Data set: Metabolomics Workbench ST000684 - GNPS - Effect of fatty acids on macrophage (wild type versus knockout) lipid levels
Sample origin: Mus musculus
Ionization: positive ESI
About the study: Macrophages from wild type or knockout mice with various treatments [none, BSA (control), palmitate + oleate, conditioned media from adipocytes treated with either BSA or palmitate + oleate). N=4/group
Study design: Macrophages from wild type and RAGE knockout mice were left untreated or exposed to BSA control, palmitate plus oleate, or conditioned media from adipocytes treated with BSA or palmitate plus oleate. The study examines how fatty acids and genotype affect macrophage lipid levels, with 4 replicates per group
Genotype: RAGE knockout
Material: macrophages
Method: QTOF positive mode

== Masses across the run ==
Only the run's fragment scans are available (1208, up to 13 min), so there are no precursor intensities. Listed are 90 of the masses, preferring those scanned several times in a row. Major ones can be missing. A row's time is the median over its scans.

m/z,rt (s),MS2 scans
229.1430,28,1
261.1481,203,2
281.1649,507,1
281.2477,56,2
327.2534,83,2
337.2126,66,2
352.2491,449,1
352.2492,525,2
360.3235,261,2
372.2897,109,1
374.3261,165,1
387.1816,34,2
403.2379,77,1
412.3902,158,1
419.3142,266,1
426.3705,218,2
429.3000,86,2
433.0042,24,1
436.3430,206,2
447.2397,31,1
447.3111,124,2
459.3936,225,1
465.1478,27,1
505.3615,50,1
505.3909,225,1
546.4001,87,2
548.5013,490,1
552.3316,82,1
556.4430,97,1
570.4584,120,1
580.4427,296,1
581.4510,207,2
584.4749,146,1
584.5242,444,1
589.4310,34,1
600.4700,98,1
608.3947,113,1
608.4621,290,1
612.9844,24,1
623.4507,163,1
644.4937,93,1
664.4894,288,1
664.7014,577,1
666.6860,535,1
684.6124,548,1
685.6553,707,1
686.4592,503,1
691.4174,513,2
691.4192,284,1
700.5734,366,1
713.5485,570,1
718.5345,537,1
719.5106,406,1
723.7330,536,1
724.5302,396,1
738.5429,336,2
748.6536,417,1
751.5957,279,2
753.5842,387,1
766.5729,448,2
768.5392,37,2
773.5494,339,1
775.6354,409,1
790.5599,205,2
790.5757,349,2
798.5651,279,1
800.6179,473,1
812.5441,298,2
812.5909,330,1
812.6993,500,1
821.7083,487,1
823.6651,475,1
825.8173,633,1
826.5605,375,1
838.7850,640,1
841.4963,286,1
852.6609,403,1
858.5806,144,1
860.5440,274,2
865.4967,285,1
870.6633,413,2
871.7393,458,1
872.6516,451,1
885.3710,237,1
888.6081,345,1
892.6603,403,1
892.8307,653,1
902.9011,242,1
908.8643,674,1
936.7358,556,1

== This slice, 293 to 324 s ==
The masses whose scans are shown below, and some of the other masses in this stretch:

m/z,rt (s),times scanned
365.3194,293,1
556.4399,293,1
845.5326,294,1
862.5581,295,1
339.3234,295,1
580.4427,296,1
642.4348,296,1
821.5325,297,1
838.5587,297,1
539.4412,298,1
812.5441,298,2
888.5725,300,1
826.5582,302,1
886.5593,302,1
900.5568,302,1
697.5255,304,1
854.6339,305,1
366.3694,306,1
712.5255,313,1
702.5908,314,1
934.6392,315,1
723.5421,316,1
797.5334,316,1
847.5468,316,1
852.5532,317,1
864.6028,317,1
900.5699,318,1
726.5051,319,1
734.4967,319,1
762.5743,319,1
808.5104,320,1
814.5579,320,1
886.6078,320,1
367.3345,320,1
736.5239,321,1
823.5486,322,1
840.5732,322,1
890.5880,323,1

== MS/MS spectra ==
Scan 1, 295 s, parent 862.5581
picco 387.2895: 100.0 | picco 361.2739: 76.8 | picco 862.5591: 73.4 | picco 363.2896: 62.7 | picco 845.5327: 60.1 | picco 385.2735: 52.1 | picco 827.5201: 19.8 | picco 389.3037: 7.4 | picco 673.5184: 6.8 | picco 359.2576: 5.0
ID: C48H81NO10P+; most likely C48H77O10P as [M+NH4]+. No structure assigned. (p = 0.98). Class: Glycerophospholipids.
Peaks:
  359.2576: C23H35O3+
  361.2739: C23H37O3+
  363.2896: C23H39O3+
  387.2895: C25H39O3+
  389.3037: C25H41O3+
  827.5201: C48H76O9P+ loss of H2O + NH3
  845.5327: C48H78O10P+ loss of NH3
  862.5591: precursor

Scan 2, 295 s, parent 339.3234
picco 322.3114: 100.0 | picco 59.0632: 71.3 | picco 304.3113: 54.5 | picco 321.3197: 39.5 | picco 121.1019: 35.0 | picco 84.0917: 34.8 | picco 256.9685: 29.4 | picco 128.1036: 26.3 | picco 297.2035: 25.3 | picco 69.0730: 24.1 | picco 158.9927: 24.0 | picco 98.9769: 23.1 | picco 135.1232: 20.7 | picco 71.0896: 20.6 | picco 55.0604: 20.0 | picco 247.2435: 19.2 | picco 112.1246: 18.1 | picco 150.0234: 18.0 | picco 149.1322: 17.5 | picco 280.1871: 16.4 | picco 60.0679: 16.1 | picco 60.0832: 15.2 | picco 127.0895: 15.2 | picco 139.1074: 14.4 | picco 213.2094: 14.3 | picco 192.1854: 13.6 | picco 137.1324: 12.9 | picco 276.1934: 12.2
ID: Ion formula C22H43O2+; adduct and structure open. This scan alone may not settle the call.

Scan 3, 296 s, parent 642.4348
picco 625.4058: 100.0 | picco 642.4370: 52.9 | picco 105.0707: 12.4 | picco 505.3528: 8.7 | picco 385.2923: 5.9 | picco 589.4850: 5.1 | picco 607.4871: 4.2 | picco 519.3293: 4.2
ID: Tentative composition C38H60NO7+. (p = 0.51).
Peaks:
  105.0707: C8H9+
  385.2923: C22H41O5+
  505.3528: C30H49O6+
  519.3293: C30H47O7+
  625.4058: C38H57O7+ loss of NH3
  642.4370: precursor
Candidates for C38H56O7 [M+NH4]+, with the chance of each:
  CCCCCCCCCCCCCCCC(=O)OCC(O)C1OC(c2ccc(C)cc2)OC2COC(c3ccc(C)cc3)OC21 (in silico) (0.10)
  something else (0.90)

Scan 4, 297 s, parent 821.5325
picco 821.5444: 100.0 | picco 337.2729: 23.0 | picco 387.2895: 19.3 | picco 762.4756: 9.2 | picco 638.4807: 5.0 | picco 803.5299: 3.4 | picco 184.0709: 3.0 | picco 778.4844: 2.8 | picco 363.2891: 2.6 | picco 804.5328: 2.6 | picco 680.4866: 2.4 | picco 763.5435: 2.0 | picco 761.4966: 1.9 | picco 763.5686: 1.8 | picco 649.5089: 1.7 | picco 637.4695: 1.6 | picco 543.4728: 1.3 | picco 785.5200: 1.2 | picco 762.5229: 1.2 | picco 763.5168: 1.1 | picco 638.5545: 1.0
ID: C46H78O10P+; most likely C46H77O10P as [M+H]+. No structure assigned. (p = 0.86).
Peaks:
  337.2729: C21H37O3+
  363.2891: C23H39O3+
  387.2895: C25H39O3+

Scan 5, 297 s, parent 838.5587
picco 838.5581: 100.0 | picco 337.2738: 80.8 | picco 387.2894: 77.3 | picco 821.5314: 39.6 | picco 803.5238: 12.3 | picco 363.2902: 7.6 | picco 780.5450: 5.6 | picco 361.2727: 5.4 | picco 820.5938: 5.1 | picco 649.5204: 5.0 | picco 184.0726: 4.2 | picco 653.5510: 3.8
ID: Comes out with scan 4, and together they fit one molecule, C46H77O10P, as [M+H]+ there and [M+NH4]+ here. The ion is then C46H81NO10P+.
Peaks:
  184.0726: C5H15NO4P+
  337.2738: C21H37O3+
  361.2727: C23H37O3+
  363.2902: C23H39O3+
  387.2894: C25H39O3+
  803.5238: C46H76O9P+ loss of H2O + NH3
  821.5314: C46H78O10P+ loss of NH3
  838.5581: precursor

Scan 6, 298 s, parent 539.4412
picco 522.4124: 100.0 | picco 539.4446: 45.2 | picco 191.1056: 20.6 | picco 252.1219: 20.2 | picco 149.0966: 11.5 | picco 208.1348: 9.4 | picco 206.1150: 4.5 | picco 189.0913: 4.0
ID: Tentative composition C31H59N2O5+. (p = 0.56).
Peaks:
  149.0966: C10H13O+
  189.0913: C12H13O2+
  191.1056: C12H15O2+
  252.1219: C13H18NO4+
  522.4124: C31H56NO5+ loss of NH3
  539.4446: precursor

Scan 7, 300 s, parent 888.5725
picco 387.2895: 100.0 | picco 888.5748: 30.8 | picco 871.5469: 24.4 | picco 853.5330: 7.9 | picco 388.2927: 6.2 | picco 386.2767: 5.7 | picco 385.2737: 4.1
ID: C50H83NO10P+; most likely C50H79O10P as [M+NH4]+. No structure assigned. (p = 0.93). Class: Glycerophospholipids.
Peaks:
  387.2895: C25H39O3+
  853.5330: C50H78O9P+ loss of H2O + NH3
  871.5469: C50H80O10P+ loss of NH3
  888.5748: precursor

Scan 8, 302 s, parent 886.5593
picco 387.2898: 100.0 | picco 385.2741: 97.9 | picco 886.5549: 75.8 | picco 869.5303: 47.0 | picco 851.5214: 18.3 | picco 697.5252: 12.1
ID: C50H81NO10P+; most likely C50H77O10P as [M+NH4]+. No structure assigned. (p = 0.98). Class: Glycerophospholipids.
Peaks:
  387.2898: C25H39O3+
  851.5214: C50H76O9P+ loss of H2O + NH3
  869.5303: C50H78O10P+ loss of NH3
  886.5549: precursor

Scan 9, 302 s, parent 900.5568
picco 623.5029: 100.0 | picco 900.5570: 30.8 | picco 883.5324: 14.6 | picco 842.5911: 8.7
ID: Lipid: PI 38:6 (C47H79O13P, [M+NH4]+). Sum composition; the individual chains are not resolved.
Peaks:
  883.5324: C47H80O13P+ loss of NH3
  900.5570: precursor

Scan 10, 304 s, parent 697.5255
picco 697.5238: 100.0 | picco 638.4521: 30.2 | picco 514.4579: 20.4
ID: Lipid SM 32:1;O2 (C37H75N2O6P, [M+Na]+); chains and positions are not fixed. (p = 0.96).
Peaks:
  638.4521: C34H66NNaO6P+ loss of C3H9N
  697.5238: precursor

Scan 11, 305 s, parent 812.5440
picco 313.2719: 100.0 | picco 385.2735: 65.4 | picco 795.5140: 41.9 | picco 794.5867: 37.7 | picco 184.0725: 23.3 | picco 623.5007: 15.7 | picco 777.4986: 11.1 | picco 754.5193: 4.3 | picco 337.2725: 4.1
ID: Ion formula C44H79NO10P+; adduct and structure open. (p = 0.99).
Peaks:
  184.0725: C5H15NO4P+
  313.2719: C19H37O3+
  337.2725: C21H37O3+
  795.5140: C44H76O10P+ loss of NH3

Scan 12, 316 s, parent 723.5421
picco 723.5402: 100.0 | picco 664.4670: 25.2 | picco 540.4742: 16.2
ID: Tentatively the lipid SM 34:2;O2 (C39H77N2O6P, [M+Na]+). (p = 0.55).
Peaks:
  664.4670: C36H68NNaO6P+ loss of C3H9N
  723.5402: precursor

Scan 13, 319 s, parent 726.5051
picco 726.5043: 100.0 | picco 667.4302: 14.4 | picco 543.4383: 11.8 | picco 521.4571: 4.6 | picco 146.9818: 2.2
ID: Lipid PC 30:1 (C38H74NO8P, [M+Na]+); chains and positions are not fixed. (p = 0.98).
Peaks:
  146.9818: C2H5NaO4P+
  667.4302: C35H65NaO8P+ loss of C3H9N
  726.5043: precursor

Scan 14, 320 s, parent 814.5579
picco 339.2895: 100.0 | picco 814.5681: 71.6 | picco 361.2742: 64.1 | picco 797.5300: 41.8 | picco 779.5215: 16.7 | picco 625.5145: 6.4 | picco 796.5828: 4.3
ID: C44H81NO10P+; most likely C44H77O10P as [M+NH4]+. No structure assigned. (p = 0.99).
Peaks:
  339.2895: C21H39O3+
  361.2742: C23H37O3+
  779.5215: C44H76O9P+ loss of H2O + NH3
  797.5300: C44H78O10P+ loss of NH3
  814.5681: precursor

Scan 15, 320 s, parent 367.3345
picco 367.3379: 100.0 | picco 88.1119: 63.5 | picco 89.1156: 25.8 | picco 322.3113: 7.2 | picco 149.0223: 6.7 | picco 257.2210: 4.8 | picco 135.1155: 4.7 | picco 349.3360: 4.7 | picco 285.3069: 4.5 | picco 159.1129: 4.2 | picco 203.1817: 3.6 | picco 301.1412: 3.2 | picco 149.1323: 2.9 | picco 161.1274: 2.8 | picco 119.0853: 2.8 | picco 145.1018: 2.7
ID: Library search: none. Formula: undetermined. Losses from the precursor: CH3NO to 322.3113. Small ions: 88.1119 C5H14N+.

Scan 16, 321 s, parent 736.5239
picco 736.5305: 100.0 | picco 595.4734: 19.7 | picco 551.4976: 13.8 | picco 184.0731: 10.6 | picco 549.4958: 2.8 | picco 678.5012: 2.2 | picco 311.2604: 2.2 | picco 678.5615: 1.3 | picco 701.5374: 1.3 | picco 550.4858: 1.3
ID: Lipid: PC O-34:6 (C42H74NO7P, [M+H]+). Only the total of carbons and double bonds is known.
Peaks:
  184.0731: C5H15NO4P+
  549.4958: C32H70O4P+
  550.4858: C34H64NO4+
  736.5305: precursor

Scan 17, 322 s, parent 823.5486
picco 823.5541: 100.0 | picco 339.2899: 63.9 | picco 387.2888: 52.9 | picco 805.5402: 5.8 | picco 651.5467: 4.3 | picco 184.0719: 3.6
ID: C46H80O10P+; most likely C46H79O10P as [M+H]+. No structure assigned. (p = 0.90).
Peaks:
  339.2899: C21H39O3+
  387.2888: C25H39O3+
  651.5467: C40H76O4P+
  805.5402: C46H78O9P+ loss of H2O
  823.5541: precursor

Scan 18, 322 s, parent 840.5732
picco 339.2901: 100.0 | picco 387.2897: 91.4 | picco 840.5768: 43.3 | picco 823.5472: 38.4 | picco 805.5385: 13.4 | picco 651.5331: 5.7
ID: Elutes with scan 17, and together they fit one molecule, C46H79O10P, as [M+H]+ there and [M+NH4]+ here. The ion is then C46H83NO10P+.
Peaks:
  339.2901: C21H39O3+
  387.2897: C25H39O3+
  805.5385: C46H78O9P+ loss of H2O + NH3
  823.5472: C46H80O10P+ loss of NH3
  840.5768: precursor

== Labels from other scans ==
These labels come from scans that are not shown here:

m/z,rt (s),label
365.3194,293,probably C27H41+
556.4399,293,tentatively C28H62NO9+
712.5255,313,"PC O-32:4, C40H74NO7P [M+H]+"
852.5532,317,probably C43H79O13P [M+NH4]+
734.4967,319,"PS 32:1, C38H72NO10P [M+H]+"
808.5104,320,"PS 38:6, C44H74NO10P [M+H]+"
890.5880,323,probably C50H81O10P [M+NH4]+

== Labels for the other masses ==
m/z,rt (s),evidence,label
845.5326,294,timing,probably [M+H]+ of the molecule that gives 862.5581 (C48H77O10P)
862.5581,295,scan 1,probably C48H77O10P [M+NH4]+
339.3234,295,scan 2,probably C22H43O2+
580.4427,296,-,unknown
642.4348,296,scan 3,tentatively C38H60NO7+
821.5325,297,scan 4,probably C46H77O10P [M+H]+
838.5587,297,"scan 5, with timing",probably [M+NH4]+ of the molecule that gives 821.5325 (C46H77O10P)
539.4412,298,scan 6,tentatively C31H59N2O5+
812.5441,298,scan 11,C44H79NO10P+
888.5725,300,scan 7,probably C50H79O10P [M+NH4]+
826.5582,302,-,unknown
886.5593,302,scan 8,probably C50H77O10P [M+NH4]+
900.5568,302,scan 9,"PI 38:6, C47H79O13P [M+NH4]+"
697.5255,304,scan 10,"SM 32:1;O2, C37H75N2O6P [M+Na]+"
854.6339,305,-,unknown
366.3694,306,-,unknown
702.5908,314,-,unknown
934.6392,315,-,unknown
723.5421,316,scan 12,"tentatively SM 34:2;O2, C39H77N2O6P [M+Na]+"
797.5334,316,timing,probably [M+H]+ of the molecule that gives 814.5579 (C44H77O10P)
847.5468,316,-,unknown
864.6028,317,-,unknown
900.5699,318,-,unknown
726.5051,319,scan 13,"PC 30:1, C38H74NO8P [M+Na]+"
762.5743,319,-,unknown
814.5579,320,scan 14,probably C44H77O10P [M+NH4]+
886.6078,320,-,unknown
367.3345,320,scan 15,unknown
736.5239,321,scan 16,"PC O-34:6, C42H74NO7P [M+H]+"
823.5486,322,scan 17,probably C46H79O10P [M+H]+
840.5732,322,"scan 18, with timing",probably [M+NH4]+ of the molecule that gives 823.5486 (C46H79O10P)

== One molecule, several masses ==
- At 295 s, 2 masses probably come from one molecule, C48H77O10P: 862.5581 [M+NH4]+ and 845.5326 [M+H]+.
- At 297 s, 2 masses probably come from one molecule, C46H77O10P: 821.5325 [M+H]+ and 838.5587 [M+NH4]+.
- At 320 s, 2 masses probably come from one molecule, C44H77O10P: 814.5579 [M+NH4]+ and 797.5334 [M+H]+.
- At 322 s, 2 masses probably come from one molecule, C46H79O10P: 823.5486 [M+H]+ and 840.5732 [M+NH4]+.